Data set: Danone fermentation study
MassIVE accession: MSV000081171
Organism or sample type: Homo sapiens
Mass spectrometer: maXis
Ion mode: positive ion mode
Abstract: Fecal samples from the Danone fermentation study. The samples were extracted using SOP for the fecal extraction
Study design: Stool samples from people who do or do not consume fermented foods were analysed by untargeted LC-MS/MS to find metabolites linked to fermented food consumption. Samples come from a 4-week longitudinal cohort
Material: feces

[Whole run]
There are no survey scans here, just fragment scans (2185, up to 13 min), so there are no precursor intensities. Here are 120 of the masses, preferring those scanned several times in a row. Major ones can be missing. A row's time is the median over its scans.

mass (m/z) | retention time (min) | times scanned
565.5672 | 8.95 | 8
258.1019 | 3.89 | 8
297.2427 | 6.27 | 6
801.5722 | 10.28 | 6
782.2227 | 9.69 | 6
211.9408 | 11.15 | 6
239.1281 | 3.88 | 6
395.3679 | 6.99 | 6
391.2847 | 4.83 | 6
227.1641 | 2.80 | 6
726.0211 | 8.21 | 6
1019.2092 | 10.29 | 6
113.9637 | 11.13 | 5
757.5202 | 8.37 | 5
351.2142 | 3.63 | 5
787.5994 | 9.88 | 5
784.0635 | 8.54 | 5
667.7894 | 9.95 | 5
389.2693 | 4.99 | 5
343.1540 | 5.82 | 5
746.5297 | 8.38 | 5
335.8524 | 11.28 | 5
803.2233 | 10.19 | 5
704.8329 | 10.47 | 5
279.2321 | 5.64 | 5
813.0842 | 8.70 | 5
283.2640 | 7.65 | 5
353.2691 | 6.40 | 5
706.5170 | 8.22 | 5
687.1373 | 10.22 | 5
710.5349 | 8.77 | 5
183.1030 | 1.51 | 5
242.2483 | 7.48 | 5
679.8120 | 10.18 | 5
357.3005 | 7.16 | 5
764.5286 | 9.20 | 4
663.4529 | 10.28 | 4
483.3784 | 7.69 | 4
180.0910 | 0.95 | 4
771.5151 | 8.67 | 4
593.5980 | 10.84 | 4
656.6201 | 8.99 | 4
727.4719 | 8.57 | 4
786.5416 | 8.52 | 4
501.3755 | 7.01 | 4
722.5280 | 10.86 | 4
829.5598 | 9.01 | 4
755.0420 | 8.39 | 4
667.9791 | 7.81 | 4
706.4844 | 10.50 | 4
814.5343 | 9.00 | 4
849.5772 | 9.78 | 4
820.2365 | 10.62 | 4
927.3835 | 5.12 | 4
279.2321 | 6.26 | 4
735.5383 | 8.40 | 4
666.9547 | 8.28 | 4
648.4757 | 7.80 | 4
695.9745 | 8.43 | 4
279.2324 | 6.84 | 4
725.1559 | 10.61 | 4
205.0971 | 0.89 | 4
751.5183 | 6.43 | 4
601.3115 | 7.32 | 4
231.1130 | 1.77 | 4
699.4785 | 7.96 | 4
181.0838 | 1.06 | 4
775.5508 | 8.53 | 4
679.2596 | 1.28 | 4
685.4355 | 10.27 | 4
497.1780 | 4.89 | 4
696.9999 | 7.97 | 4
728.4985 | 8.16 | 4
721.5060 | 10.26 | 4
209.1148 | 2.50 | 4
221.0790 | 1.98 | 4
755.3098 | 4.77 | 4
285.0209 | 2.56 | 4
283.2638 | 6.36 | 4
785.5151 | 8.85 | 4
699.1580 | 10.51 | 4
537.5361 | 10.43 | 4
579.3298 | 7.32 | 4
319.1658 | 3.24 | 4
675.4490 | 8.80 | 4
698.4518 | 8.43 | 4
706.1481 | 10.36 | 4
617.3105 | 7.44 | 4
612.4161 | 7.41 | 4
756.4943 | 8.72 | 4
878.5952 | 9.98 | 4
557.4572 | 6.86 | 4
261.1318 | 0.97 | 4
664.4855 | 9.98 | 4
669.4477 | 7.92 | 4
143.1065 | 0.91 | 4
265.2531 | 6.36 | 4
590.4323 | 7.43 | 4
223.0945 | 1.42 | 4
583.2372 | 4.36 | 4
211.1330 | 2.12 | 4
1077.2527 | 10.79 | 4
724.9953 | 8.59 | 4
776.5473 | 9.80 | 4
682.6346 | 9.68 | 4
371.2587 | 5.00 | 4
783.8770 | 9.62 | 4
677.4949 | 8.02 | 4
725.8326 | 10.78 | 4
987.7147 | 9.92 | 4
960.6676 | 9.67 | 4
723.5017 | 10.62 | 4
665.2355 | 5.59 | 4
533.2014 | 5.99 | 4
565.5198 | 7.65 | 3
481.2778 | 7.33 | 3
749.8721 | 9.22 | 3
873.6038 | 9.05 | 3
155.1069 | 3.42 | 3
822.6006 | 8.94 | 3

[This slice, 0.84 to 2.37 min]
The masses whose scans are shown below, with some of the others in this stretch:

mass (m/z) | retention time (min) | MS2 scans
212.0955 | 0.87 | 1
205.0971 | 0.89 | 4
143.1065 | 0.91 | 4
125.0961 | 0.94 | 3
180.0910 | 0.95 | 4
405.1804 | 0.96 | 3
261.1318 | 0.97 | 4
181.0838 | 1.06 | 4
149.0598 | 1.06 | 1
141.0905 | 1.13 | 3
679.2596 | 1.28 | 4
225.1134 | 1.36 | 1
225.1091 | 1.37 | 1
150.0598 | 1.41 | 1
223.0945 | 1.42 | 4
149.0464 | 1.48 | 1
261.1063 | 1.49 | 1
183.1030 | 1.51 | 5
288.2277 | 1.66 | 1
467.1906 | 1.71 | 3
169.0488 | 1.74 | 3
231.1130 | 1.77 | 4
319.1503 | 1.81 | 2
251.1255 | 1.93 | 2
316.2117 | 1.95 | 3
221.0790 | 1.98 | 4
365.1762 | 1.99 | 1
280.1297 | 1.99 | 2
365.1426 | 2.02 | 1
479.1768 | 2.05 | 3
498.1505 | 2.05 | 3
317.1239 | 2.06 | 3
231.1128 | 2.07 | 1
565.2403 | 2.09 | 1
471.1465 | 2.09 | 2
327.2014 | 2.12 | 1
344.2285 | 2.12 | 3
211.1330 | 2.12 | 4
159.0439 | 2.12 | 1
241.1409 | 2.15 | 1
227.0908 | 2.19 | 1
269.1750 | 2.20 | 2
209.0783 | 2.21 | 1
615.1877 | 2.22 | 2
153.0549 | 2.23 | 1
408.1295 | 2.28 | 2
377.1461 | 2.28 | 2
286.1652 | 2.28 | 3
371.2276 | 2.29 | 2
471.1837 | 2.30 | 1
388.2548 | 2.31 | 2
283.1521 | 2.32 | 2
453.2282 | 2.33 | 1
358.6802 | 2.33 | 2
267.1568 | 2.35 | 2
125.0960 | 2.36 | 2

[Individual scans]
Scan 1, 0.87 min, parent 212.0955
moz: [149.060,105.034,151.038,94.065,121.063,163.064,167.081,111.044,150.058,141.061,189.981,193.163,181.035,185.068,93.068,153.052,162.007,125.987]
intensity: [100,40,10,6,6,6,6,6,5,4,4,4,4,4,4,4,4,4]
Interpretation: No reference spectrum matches. No formula scored well. By mass alone: 94.065 C6H8N+.

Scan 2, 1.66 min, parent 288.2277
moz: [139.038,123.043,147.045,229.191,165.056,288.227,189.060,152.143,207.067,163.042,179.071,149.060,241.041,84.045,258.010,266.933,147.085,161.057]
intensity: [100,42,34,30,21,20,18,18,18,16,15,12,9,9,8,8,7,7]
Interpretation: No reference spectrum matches. No formula scored well. By mass alone: 152.143 C10H18N+.

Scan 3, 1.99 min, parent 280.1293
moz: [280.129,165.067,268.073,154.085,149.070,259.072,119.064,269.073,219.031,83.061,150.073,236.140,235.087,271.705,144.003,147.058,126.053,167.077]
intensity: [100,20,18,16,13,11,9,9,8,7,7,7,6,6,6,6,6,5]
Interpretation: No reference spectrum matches. No formula scored well. Losses from the precursor: CO2 to 236.140. By mass alone: 83.061 C4H7N2+.

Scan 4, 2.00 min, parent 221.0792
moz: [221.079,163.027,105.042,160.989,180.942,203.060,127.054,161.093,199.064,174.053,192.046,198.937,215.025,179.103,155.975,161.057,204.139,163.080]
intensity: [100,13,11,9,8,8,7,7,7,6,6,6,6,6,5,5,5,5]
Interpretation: Tentative composition C10H14NaO4+. A better scan would help confirm this.

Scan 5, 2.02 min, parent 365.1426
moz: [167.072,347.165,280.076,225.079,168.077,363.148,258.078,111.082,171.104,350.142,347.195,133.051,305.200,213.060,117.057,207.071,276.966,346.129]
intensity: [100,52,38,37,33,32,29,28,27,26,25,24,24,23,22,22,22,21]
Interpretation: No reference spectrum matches. No formula scored well. By mass alone: 133.051 C6H5N4+.

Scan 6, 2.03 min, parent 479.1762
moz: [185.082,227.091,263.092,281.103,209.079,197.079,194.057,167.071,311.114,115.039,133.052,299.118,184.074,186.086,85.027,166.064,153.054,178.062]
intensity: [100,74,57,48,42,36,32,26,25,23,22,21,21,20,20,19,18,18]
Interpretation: Composition C20H31O13+; not identified further. A better scan would help confirm this.

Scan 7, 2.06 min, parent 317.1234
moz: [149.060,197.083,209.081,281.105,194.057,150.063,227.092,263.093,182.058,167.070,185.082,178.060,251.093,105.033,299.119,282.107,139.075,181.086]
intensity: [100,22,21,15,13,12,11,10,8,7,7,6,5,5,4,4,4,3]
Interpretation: Likely formula C14H20O8 ([M+H]+, ion C14H21O8+).
Peak formulas, by exact mass:
105.033: C7H5O+
149.060: C9H9O2+
167.070: C9H11O3+
185.082: C9H13O4+
194.057: C10H10O4+•
209.081: C11H13O4+
227.092: C11H15O5+

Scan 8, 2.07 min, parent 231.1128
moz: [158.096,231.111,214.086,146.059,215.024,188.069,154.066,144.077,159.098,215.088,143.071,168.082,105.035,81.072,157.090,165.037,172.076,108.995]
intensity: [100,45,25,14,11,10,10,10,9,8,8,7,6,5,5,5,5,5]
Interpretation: Likely formula C13H14N2O2 ([M+H]+, ion C13H15N2O2+).
Peak formulas, by exact mass:
158.096: C11H12N+
172.076: C11H10NO+
214.086: C13H12NO2+
231.111: C13H15N2O2+ precursor
Structure candidates for C13H14N2O2 [M+H]+, most likely first:
Tetrahydroharman-3-carboxylic acid, CC1NC(C(=O)O)Cc2c1[nH]c1ccccc21 34%
other 66%

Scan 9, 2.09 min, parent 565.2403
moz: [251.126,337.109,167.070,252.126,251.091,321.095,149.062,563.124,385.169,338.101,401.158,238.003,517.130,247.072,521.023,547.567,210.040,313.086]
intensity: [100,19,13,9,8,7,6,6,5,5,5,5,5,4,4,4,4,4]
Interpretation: Tentative composition C30H38NaO9+. A better scan would help confirm this.
Peak formulas, by exact mass:
167.070: C9H11O3+
247.072: C15H12NaO2+
251.091: C13H15O5+
251.126: C12H20NaO4+
321.095: C14H18NaO7+
Structure candidates for C30H38O9 [M+Na]+, most likely first:
7-Deacetoxy-7-Oxokhivorin, CC(=O)OC1CC(OC(C)=O)C2(C)C(CC(=O)C3(C)C2CCC2(C)C(c4ccoc4)OC(=O)C4OC423)C1(C)C 16%
other 84%

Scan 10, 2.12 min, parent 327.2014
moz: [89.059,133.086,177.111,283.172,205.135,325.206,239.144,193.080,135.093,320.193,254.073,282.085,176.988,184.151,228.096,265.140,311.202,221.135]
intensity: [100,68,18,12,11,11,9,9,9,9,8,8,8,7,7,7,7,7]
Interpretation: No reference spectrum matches. No formula scored well. By mass alone: 133.086 C6H13O3+, 89.059 C4H9O2+.

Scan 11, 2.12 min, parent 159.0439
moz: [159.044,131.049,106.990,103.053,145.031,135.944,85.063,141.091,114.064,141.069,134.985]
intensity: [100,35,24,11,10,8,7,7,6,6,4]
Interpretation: Tentative composition C10H7O2+.

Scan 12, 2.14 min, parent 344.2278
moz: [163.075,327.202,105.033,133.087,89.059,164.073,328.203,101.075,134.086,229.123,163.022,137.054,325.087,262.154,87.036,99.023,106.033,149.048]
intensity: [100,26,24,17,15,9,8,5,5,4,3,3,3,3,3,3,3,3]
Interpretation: Tentatively heptaethylene glycol, OCCOCCOCCOCCOCCOCCOCCO (C14H30O8, [M+NH4]+). A better scan would help confirm this.
Peak formulas, by exact mass:
89.059: C4H9O2+
105.033: C7H5O+
133.087: C6H13O3+
163.075: C10H11O2+
327.202: C14H31O8+
Structure candidates for C14H30O8 [M+NH4]+, most likely first:
heptaethylene glycol, OCCOCCOCCOCCOCCOCCOCCO 52%
other 48%

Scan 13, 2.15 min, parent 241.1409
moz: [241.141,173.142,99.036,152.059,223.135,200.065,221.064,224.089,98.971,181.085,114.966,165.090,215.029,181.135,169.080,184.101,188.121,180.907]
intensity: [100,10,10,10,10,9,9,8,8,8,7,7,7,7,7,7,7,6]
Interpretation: Tentative composition C11H22NaO4+. A better scan would help confirm this.

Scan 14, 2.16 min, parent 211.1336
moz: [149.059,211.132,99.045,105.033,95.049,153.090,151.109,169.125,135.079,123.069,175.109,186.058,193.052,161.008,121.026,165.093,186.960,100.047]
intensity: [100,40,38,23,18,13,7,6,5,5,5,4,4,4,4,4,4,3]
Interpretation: Likely formula C12H18O3 ([M+H]+, ion C12H19O3+). A better scan would help confirm this.
Peak formulas, by exact mass:
95.049: C6H7O+
99.045: C5H7O2+
105.033: C7H5O+
149.059: C9H9O2+
153.090: C9H13O2+
211.132: C12H19O3+ precursor

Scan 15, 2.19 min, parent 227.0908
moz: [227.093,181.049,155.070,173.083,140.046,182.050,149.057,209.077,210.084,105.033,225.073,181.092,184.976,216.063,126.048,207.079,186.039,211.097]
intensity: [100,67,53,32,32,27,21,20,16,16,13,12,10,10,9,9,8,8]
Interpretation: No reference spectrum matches. No formula scored well. Losses from the precursor: C2H6O to 181.049. By mass alone: 140.046 C5H6N3O2+.

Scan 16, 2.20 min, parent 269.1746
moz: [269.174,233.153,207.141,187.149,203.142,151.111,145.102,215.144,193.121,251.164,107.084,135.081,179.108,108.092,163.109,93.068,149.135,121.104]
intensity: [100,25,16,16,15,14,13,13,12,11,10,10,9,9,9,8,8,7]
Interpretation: Composition C15H25O4+; not identified further.

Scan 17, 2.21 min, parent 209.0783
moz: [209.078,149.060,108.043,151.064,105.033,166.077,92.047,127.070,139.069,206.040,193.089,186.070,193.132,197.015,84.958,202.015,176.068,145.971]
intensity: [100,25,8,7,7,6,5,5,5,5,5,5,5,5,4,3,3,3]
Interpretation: Tentative composition C9H14NaO4+. A better scan would help confirm this.

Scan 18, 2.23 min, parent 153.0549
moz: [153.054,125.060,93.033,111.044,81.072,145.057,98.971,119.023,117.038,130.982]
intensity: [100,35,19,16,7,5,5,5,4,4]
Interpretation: [M+H]+ of C8H8O3: Vanillin, COc1cc(C=O)ccc1O. Likely class: Phenols.
Peak formulas, by exact mass:
93.033: C6H5O+
111.044: C6H7O2+
125.060: C7H9O2+
153.054: C8H9O3+ precursor
Structure candidates for C8H8O3 [M+H]+, most likely first:
Vanillin, COc1cc(C=O)ccc1O 92%
other 8%

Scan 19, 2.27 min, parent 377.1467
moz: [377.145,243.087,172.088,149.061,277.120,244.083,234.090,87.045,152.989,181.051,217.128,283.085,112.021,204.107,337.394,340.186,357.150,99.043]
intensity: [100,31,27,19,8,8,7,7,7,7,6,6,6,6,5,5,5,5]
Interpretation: Tentatively Riboflavin, Cc1cc2nc3c(=O)[nH]c(=O)nc-3n(CC(O)C(O)C(O)CO)c2cc1C (C17H20N4O6, [M+H]+).

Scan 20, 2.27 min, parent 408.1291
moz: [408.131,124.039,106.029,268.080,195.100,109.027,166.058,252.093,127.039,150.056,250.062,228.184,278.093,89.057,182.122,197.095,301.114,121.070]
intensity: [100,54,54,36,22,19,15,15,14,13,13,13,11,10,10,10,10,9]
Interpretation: Tentative composition C19H22NO9+. A better scan would help confirm this.

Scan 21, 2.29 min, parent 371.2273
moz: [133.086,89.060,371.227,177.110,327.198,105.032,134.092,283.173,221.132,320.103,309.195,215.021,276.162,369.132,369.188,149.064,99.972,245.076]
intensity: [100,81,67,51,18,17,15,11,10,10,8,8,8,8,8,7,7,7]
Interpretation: Composition C16H35O9+; not identified further. A better scan would help confirm this.
Peak formulas, by exact mass:
89.060: C4H9O2+
133.086: C6H13O3+
371.227: C16H35O9+ precursor

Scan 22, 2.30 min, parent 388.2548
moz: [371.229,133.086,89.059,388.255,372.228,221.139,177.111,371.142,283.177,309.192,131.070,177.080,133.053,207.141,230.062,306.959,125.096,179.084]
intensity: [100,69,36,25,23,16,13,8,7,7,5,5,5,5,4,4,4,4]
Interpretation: Tentative composition C16H38NO9+. A better scan would help confirm this.

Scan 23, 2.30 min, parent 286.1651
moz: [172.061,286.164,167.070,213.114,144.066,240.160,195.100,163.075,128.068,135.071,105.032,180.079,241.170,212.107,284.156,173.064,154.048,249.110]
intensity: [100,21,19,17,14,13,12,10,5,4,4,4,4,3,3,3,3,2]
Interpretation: Likely formula C14H23NO5 ([M+H]+, ion C14H24NO5+). Likely class: Carboxylic acids and derivatives. A better scan would help confirm this.
Peak formulas, by exact mass:
144.066: C6H10NO3+
167.070: C9H11O3+
172.061: C7H10NO4+
213.114: C14H15NO+•
240.160: C13H22NO3+
286.164: C14H24NO5+ precursor

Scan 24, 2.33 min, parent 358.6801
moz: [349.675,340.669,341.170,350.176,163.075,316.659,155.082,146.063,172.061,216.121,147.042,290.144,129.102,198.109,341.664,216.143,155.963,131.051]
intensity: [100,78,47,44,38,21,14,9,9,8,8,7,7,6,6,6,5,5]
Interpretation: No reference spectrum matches. No formula scored well. Losses from the precursor: H2O to 340.669. By mass alone: 155.082 C7H11N2O2+, 129.102 C6H13N2O+.

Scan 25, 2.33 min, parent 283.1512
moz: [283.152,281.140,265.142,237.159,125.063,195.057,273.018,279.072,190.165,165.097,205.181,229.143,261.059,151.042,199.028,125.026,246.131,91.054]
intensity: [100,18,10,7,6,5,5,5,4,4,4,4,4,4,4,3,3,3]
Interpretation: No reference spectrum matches. No formula scored well. By mass alone: 91.054 C7H7+.

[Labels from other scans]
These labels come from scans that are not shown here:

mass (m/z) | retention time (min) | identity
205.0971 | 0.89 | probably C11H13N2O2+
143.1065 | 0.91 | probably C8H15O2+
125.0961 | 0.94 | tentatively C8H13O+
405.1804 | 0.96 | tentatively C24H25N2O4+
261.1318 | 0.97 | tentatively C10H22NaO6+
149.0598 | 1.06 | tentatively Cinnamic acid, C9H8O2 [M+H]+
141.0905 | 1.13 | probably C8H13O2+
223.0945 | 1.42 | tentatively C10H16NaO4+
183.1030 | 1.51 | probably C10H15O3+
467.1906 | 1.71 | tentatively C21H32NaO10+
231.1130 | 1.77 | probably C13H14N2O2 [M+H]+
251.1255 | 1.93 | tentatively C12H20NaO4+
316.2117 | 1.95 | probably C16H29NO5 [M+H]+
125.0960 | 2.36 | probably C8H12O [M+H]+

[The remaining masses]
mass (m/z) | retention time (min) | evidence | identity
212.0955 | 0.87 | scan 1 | unknown
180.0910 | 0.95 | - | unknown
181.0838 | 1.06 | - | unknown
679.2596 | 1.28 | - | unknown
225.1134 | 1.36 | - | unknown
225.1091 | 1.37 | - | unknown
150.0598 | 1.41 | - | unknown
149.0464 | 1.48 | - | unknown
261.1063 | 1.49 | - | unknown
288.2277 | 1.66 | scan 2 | unknown
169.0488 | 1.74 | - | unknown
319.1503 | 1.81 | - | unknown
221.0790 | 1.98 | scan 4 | tentatively C10H14NaO4+
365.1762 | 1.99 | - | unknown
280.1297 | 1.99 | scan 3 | unknown
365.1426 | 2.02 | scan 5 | unknown
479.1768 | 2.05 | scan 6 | probably C20H31O13+
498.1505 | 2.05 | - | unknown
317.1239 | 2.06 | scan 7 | probably C14H20O8 [M+H]+
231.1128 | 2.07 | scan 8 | probably C13H14N2O2 [M+H]+
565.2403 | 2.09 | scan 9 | tentatively C30H38NaO9+
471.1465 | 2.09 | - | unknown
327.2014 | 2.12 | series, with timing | probably [M+H]+ of the molecule that gives 344.2285 (tentatively heptaethylene glycol), usually a lab contaminant
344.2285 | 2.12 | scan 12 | tentatively heptaethylene glycol, C14H30O8 [M+NH4]+, usually a lab contaminant
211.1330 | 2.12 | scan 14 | probably C12H18O3 [M+H]+
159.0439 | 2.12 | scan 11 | tentatively C10H7O2+
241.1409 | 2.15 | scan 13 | tentatively C11H22NaO4+
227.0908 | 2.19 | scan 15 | unknown
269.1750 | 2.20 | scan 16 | probably C15H25O4+
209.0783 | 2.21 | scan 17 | tentatively C9H14NaO4+
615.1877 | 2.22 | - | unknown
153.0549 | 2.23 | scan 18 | Vanillin, C8H8O3 [M+H]+
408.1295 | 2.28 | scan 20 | tentatively C19H22NO9+
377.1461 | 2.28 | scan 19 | tentatively Riboflavin, C17H20N4O6 [M+H]+
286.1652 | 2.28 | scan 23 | probably C14H23NO5 [M+H]+
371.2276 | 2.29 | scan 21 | probably C16H35O9+, in a PEG-type series, so probably a contaminant
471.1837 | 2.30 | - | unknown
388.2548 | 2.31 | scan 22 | tentatively C16H38NO9+
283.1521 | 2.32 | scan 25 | unknown
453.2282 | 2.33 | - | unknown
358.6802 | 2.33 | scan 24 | unknown
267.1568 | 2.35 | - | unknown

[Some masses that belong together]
- At 2.12 min, 2 masses probably come from one molecule, tentatively heptaethylene glycol (C14H30O8), usually a lab contaminant: 344.2285 [M+NH4]+ and 327.2014 [M+H]+.